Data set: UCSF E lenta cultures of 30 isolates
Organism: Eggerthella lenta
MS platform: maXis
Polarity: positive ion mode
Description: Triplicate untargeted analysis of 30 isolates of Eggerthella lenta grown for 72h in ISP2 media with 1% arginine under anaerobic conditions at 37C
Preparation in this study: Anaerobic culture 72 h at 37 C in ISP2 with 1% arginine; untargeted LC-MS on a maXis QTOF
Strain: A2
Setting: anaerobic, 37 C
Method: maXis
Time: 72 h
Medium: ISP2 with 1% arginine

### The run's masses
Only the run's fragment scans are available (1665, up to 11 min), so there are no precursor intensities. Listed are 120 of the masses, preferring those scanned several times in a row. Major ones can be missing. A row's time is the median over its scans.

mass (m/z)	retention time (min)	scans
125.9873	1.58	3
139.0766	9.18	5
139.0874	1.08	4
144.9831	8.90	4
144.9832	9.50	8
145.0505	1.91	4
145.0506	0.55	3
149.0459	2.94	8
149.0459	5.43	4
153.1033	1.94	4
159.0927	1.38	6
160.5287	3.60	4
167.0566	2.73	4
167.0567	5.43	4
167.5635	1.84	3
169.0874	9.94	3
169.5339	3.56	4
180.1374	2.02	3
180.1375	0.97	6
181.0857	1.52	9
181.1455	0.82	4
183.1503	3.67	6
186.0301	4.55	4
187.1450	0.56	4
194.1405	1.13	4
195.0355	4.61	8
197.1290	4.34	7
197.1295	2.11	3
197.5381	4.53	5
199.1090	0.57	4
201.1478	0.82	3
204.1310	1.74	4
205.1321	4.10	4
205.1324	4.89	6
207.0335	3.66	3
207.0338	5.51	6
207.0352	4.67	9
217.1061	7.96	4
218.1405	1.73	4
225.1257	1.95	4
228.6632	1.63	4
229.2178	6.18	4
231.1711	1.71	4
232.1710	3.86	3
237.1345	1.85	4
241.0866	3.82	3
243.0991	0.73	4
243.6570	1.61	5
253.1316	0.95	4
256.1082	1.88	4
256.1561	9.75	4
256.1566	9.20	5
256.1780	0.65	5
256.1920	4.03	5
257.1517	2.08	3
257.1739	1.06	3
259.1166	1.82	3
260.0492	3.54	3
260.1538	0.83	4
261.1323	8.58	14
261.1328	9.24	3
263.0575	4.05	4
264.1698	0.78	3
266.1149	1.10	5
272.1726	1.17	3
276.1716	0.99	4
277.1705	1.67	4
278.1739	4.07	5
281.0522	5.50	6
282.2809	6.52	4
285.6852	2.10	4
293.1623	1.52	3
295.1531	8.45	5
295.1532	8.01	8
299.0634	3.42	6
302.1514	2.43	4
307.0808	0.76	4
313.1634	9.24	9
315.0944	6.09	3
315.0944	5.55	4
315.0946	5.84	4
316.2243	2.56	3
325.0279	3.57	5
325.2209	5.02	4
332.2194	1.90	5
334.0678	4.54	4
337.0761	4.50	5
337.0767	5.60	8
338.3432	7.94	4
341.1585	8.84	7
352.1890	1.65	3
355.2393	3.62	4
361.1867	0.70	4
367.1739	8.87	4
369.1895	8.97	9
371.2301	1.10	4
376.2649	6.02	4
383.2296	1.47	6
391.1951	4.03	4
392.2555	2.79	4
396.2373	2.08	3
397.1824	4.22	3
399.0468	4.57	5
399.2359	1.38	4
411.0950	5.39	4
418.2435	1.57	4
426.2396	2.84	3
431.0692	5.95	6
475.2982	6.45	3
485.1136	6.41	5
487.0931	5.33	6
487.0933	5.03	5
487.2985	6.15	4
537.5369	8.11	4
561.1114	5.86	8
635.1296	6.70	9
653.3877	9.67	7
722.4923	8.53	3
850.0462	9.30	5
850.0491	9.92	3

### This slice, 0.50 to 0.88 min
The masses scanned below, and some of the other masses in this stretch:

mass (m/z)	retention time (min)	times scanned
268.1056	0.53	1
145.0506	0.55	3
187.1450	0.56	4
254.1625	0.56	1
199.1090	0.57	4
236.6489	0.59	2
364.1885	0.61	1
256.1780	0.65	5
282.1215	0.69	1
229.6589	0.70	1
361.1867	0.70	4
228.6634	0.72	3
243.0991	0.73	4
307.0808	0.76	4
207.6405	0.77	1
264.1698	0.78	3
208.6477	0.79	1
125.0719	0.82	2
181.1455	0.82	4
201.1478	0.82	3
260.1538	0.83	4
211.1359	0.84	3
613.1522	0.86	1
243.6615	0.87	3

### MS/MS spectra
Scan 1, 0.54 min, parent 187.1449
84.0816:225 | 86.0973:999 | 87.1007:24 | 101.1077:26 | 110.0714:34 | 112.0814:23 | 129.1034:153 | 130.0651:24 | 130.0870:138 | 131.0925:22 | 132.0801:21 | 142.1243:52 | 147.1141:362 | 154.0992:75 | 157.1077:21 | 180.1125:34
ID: Composition C9H19N2O2+; not identified further. Confidence 0.97.
Fragment ions: 130.0870: C6H12NO2+; 129.1034: C6H13N2O+; 86.0973: C5H12N+; 84.0816: C5H10N+

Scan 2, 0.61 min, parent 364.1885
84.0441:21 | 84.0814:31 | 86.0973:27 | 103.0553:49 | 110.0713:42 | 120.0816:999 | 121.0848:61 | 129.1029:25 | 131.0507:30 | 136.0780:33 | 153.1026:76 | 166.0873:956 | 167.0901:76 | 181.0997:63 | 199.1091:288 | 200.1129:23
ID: Ion C18H26N3O5+, likely [M+H]+ of C18H25N3O5; structure open. Confidence 0.97.
Fragment ions: 199.1091: C9H15N2O3+; 166.0873: C9H12NO2+; 153.1026: C8H13N2O+; 120.0816: C8H10N+; 110.0713: C5H8N3+; 103.0553: C8H7+

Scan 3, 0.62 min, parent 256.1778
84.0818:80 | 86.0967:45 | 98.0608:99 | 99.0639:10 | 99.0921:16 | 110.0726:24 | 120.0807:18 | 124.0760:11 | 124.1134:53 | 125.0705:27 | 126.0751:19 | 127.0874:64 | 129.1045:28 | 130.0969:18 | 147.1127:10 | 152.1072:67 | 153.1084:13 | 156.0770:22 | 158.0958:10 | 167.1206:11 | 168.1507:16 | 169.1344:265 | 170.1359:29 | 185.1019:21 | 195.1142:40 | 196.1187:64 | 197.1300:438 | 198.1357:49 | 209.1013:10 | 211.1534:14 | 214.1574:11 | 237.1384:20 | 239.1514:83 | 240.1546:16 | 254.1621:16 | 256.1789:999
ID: Ion C11H22N5O2+, likely [M+H]+ of C11H21N5O2; structure open. Confidence 0.91. Class: Carboxylic acids and derivatives.
Fragment ions: 256.1789: C11H22N5O2+ precursor; 239.1514: C11H19N4O2+; 197.1300: C10H17N2O2+; 196.1187: C8H14N5O+; 195.1142: C10H15N2O2+; 169.1344: C9H17N2O+; 156.0770: C6H10N3O2+; 152.1072: C9H14NO+; 130.0969: C5H12N3O+; 127.0874: C6H11N2O+; 125.0705: C6H9N2O+; 120.0807: C8H10N+; 98.0608: C5H8NO+; 86.0967: C5H12N+; 84.0818: C5H10N+
Candidates for C11H21N5O2 [M+H]+, with the chance of each: CC(C)C1NC(=O)C(CCCNC(=N)N)NC1=O (in silico): 11%; something else: 89%

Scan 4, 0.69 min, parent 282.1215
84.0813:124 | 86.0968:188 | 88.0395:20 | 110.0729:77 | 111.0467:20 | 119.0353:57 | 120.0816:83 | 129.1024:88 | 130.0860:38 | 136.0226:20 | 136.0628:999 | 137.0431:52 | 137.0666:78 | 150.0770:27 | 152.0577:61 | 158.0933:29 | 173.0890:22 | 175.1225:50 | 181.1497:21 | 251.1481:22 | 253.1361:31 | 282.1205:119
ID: Ion C11H16N5O4+, likely [M+H]+ of C11H15N5O4; structure open. Confidence 0.97.
Fragment ions: 282.1205: C11H16N5O4+ precursor; 152.0577: C5H6N5O+; 136.0628: C5H6N5+; 129.1024: C6H13N2O+; 120.0816: C8H10N+; 119.0353: C5H3N4+; 86.0968: C5H12N+; 84.0813: C5H10N+
Candidates for C11H15N5O4 [M+H]+, with the chance of each: 3'-O-Methyladenosine, COC1C(CO)OC(n2cnc3c(N)ncnc32)C1O: 11%; CC(O)C1OC(n2cnc3c(N)ncnc32)C(O)C1O: 7%; 2-methyl-6-(7H-purin-6-ylamino)oxane-3,4,5-triol, CC1OC(Nc2ncnc3nc[nH]c23)C(O)C(O)C1O: 7%; CC1(n2cnc3c(N)ncnc32)OC(CO)C(O)C1O: 6%; something else: 69%

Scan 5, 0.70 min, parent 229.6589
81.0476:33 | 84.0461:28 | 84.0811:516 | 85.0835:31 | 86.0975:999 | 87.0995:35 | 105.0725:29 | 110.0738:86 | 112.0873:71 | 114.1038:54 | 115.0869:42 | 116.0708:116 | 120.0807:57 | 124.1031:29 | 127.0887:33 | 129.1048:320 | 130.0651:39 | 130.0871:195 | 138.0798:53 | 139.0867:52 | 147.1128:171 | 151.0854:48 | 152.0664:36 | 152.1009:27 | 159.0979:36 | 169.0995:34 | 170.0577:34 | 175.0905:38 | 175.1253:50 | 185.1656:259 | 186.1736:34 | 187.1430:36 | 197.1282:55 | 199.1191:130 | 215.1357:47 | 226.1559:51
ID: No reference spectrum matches. No confident formula.

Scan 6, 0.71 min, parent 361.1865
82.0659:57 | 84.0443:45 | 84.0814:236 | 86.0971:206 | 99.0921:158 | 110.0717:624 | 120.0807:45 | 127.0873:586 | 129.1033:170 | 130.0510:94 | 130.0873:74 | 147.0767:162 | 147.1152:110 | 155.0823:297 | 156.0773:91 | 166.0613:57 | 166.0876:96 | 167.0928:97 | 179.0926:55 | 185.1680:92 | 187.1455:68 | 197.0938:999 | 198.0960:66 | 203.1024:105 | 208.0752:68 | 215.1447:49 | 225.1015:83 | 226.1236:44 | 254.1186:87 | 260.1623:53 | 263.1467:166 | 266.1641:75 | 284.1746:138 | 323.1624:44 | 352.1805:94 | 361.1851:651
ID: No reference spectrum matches. No confident formula. Low-mass fragments fit 166.0876 C9H12NO2+, 147.0767 C5H11N2O3+, 130.0873 C6H12NO2+, 130.0510 C5H8NO3+, 129.1033 C6H13N2O+, 127.0873 C6H11N2O+, 99.0921 C5H11N2+, 86.0971 C5H12N+, 84.0814 C5H10N+, 82.0659 C5H8N+.

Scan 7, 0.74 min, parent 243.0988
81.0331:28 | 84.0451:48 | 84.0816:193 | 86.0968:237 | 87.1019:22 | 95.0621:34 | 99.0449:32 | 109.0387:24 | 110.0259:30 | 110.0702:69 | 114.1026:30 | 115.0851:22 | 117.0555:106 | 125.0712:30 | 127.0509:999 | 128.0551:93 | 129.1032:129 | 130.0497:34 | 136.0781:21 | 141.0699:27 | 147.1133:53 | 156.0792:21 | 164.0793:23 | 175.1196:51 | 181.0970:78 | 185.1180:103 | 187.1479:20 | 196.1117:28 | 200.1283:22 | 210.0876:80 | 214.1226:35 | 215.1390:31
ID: Likely Thymidine, Cc1cn(C2CC(O)C(CO)O2)c(=O)[nH]c1=O or a close isomer (C10H14N2O5, [M+H]+). Confidence 0.73.
Fragment ions: 181.0970: C9H13N2O2+; 129.1032: C6H13N2O+; 127.0509: C5H7N2O2+; 117.0555: C5H9O3+; 86.0968: C5H12N+; 84.0816: C5H10N+; 84.0451: C4H6NO+
Candidates for C10H14N2O5 [M+H]+, with the chance of each: Thymidine, Cc1cn(C2CC(O)C(CO)O2)c(=O)[nH]c1=O: 36%; something else: 64%

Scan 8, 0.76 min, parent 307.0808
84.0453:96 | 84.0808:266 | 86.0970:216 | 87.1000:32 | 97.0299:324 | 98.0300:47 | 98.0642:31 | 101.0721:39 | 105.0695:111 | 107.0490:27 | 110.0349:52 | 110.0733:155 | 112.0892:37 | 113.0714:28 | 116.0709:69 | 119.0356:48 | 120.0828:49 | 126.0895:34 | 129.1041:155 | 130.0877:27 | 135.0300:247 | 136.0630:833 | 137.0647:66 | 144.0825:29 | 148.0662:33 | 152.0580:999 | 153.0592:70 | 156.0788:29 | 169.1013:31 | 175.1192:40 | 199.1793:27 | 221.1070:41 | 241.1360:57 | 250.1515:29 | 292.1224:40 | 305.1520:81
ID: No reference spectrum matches. No confident formula. Low-mass fragments fit 116.0709 C5H10NO2+, 105.0695 C8H9+, 86.0970 C5H12N+, 84.0808 C5H10N+, 84.0453 C4H6NO+.

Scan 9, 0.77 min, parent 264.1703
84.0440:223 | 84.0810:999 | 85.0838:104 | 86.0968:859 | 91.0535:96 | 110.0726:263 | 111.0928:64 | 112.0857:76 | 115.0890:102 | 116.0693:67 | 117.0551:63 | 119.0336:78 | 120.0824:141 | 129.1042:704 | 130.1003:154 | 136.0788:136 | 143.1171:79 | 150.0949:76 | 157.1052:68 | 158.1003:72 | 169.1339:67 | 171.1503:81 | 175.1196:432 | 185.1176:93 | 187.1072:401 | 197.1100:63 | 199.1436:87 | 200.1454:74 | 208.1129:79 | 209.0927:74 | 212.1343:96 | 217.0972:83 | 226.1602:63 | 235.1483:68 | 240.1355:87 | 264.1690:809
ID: Best ion formula, uncertain: C12H23N3NaO2+. Another ion of the same compound would help confirm this. Confidence 0.81.
Fragment ions: 264.1690: C12H23N3NaO2+ precursor; 199.1436: C10H19N2O2+; 171.1503: C9H19N2O+; 169.1339: C9H17N2O+; 112.0857: C3H11N3Na+; 111.0928: C6H11N2+; 91.0535: C7H7+; 86.0968: C5H12N+; 84.0810: C5H10N+; 84.0440: C4H6NO+

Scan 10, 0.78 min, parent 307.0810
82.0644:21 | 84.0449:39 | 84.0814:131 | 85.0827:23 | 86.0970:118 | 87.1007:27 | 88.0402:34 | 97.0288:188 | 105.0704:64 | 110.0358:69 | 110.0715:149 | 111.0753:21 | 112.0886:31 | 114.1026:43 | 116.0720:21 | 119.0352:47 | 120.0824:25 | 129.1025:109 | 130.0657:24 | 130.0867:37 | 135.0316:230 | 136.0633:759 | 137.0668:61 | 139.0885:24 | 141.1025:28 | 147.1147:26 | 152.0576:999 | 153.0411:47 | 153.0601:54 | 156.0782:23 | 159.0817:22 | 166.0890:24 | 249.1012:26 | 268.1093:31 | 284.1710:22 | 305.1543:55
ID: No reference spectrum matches. Tentative formulas, best first: C9H16N4O6P+ 0.08. Low-mass fragments fit 105.0704 C8H9+, 86.0970 C5H12N+, 84.0814 C5H10N+.

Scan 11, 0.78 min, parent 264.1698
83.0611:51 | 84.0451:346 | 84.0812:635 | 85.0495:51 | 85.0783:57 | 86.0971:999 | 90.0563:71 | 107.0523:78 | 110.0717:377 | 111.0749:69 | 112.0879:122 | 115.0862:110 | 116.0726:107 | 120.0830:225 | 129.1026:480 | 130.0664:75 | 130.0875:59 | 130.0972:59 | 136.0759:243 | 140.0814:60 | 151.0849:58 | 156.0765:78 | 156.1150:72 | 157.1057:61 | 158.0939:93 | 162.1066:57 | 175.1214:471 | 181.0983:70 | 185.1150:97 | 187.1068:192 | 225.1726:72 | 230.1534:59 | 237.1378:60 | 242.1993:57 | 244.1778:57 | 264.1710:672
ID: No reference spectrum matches. No confident formula. Low-mass fragments fit 156.0765 C6H10N3O2+, 140.0814 C6H10N3O+, 130.0972 C5H12N3O+, 130.0875 C6H12NO2+, 115.0862 C5H11N2O+, 86.0971 C5H12N+, 84.0812 C5H10N+, 84.0451 C4H6NO+, 83.0611 C4H7N2+.

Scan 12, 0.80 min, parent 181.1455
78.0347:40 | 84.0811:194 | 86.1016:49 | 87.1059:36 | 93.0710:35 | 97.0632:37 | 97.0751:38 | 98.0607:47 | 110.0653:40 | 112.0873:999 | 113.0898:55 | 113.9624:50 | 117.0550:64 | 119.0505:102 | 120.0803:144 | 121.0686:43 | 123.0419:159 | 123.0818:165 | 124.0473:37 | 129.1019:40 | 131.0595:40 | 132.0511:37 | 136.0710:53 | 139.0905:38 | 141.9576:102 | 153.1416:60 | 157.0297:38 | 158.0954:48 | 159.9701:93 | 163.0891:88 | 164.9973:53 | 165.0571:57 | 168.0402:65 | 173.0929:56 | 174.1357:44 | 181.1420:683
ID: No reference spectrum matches. No confident formula. Low-mass fragments fit 120.0803 C8H10N+, 84.0811 C5H10N+.

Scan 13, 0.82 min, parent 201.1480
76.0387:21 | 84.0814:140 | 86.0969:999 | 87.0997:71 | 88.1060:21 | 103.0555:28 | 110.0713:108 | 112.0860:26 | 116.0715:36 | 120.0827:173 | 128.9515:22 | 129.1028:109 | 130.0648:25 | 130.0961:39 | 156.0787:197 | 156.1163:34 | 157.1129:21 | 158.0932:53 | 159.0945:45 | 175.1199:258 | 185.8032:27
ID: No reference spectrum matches. No confident formula. Low-mass fragments fit 129.1028 C6H13N2O+.

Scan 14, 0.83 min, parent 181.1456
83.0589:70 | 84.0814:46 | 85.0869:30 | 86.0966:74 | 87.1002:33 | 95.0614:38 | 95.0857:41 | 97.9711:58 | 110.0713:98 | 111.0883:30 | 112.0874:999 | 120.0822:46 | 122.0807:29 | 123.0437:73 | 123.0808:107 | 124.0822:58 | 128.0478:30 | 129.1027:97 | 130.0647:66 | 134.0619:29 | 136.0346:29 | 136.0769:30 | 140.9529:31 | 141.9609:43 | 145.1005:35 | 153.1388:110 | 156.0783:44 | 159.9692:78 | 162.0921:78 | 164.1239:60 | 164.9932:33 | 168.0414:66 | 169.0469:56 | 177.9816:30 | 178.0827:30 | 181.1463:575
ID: Best ion formula, uncertain: C9H17N4+. Confidence 0.58.
Fragment ions: 181.1463: C9H17N4+ precursor; 112.0874: C5H10N3+; 110.0713: C5H8N3+; 95.0857: C7H11+; 86.0966: C5H12N+; 84.0814: C5H10N+

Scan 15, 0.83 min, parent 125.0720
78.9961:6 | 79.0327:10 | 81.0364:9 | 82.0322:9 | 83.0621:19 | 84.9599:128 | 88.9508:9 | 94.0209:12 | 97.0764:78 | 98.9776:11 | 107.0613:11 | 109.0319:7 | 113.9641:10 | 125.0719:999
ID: Composition C6H9N2O+; not identified further. A better scan would help confirm this.

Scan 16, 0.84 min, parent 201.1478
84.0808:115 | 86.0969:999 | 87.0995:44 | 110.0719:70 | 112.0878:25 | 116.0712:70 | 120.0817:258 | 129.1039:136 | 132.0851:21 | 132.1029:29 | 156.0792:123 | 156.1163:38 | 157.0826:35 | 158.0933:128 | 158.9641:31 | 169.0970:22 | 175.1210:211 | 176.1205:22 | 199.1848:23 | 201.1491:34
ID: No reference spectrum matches. No confident formula.

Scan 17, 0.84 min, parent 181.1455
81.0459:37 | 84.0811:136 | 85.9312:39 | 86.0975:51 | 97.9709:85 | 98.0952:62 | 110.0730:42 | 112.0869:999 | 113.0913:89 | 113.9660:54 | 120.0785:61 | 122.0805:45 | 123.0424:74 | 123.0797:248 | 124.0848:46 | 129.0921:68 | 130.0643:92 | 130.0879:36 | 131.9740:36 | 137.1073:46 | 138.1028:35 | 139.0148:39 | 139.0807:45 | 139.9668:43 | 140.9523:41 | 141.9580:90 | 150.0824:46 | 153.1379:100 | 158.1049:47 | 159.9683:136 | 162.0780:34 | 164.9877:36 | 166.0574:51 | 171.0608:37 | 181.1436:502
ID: Best ion formula, uncertain: C9H17N4+. Confidence 0.58.
Fragment ions: 181.1436: C9H17N4+ precursor; 137.1073: C8H13N2+; 123.0797: C6H9N3+•; 112.0869: C5H10N3+; 86.0975: C5H12N+; 84.0811: C5H10N+
Candidates for C9H17N4 [M]+, with the chance of each: C=CC[N+]12CN3CN(CN(C3)C1)C2: 29%; something else: 71%

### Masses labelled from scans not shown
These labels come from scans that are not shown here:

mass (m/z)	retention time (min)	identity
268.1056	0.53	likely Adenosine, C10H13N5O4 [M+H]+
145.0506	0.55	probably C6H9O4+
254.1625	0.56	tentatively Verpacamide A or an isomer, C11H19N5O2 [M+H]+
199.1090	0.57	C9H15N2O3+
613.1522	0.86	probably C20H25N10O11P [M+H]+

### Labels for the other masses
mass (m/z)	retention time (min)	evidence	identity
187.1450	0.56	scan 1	C9H19N2O2+
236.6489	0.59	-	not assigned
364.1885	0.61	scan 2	probably C18H25N3O5 [M+H]+
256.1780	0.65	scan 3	probably C11H21N5O2 [M+H]+
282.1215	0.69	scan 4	probably C11H15N5O4 [M+H]+
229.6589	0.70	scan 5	not assigned
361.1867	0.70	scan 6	not assigned
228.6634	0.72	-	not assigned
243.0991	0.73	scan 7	likely Thymidine or an isomer, C10H14N2O5 [M+H]+
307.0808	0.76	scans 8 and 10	not assigned
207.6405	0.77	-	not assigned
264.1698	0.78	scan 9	tentatively C12H23N3NaO2+
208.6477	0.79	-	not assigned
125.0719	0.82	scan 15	probably C6H9N2O+
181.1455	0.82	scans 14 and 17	tentatively C9H17N4+
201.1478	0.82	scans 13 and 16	not assigned
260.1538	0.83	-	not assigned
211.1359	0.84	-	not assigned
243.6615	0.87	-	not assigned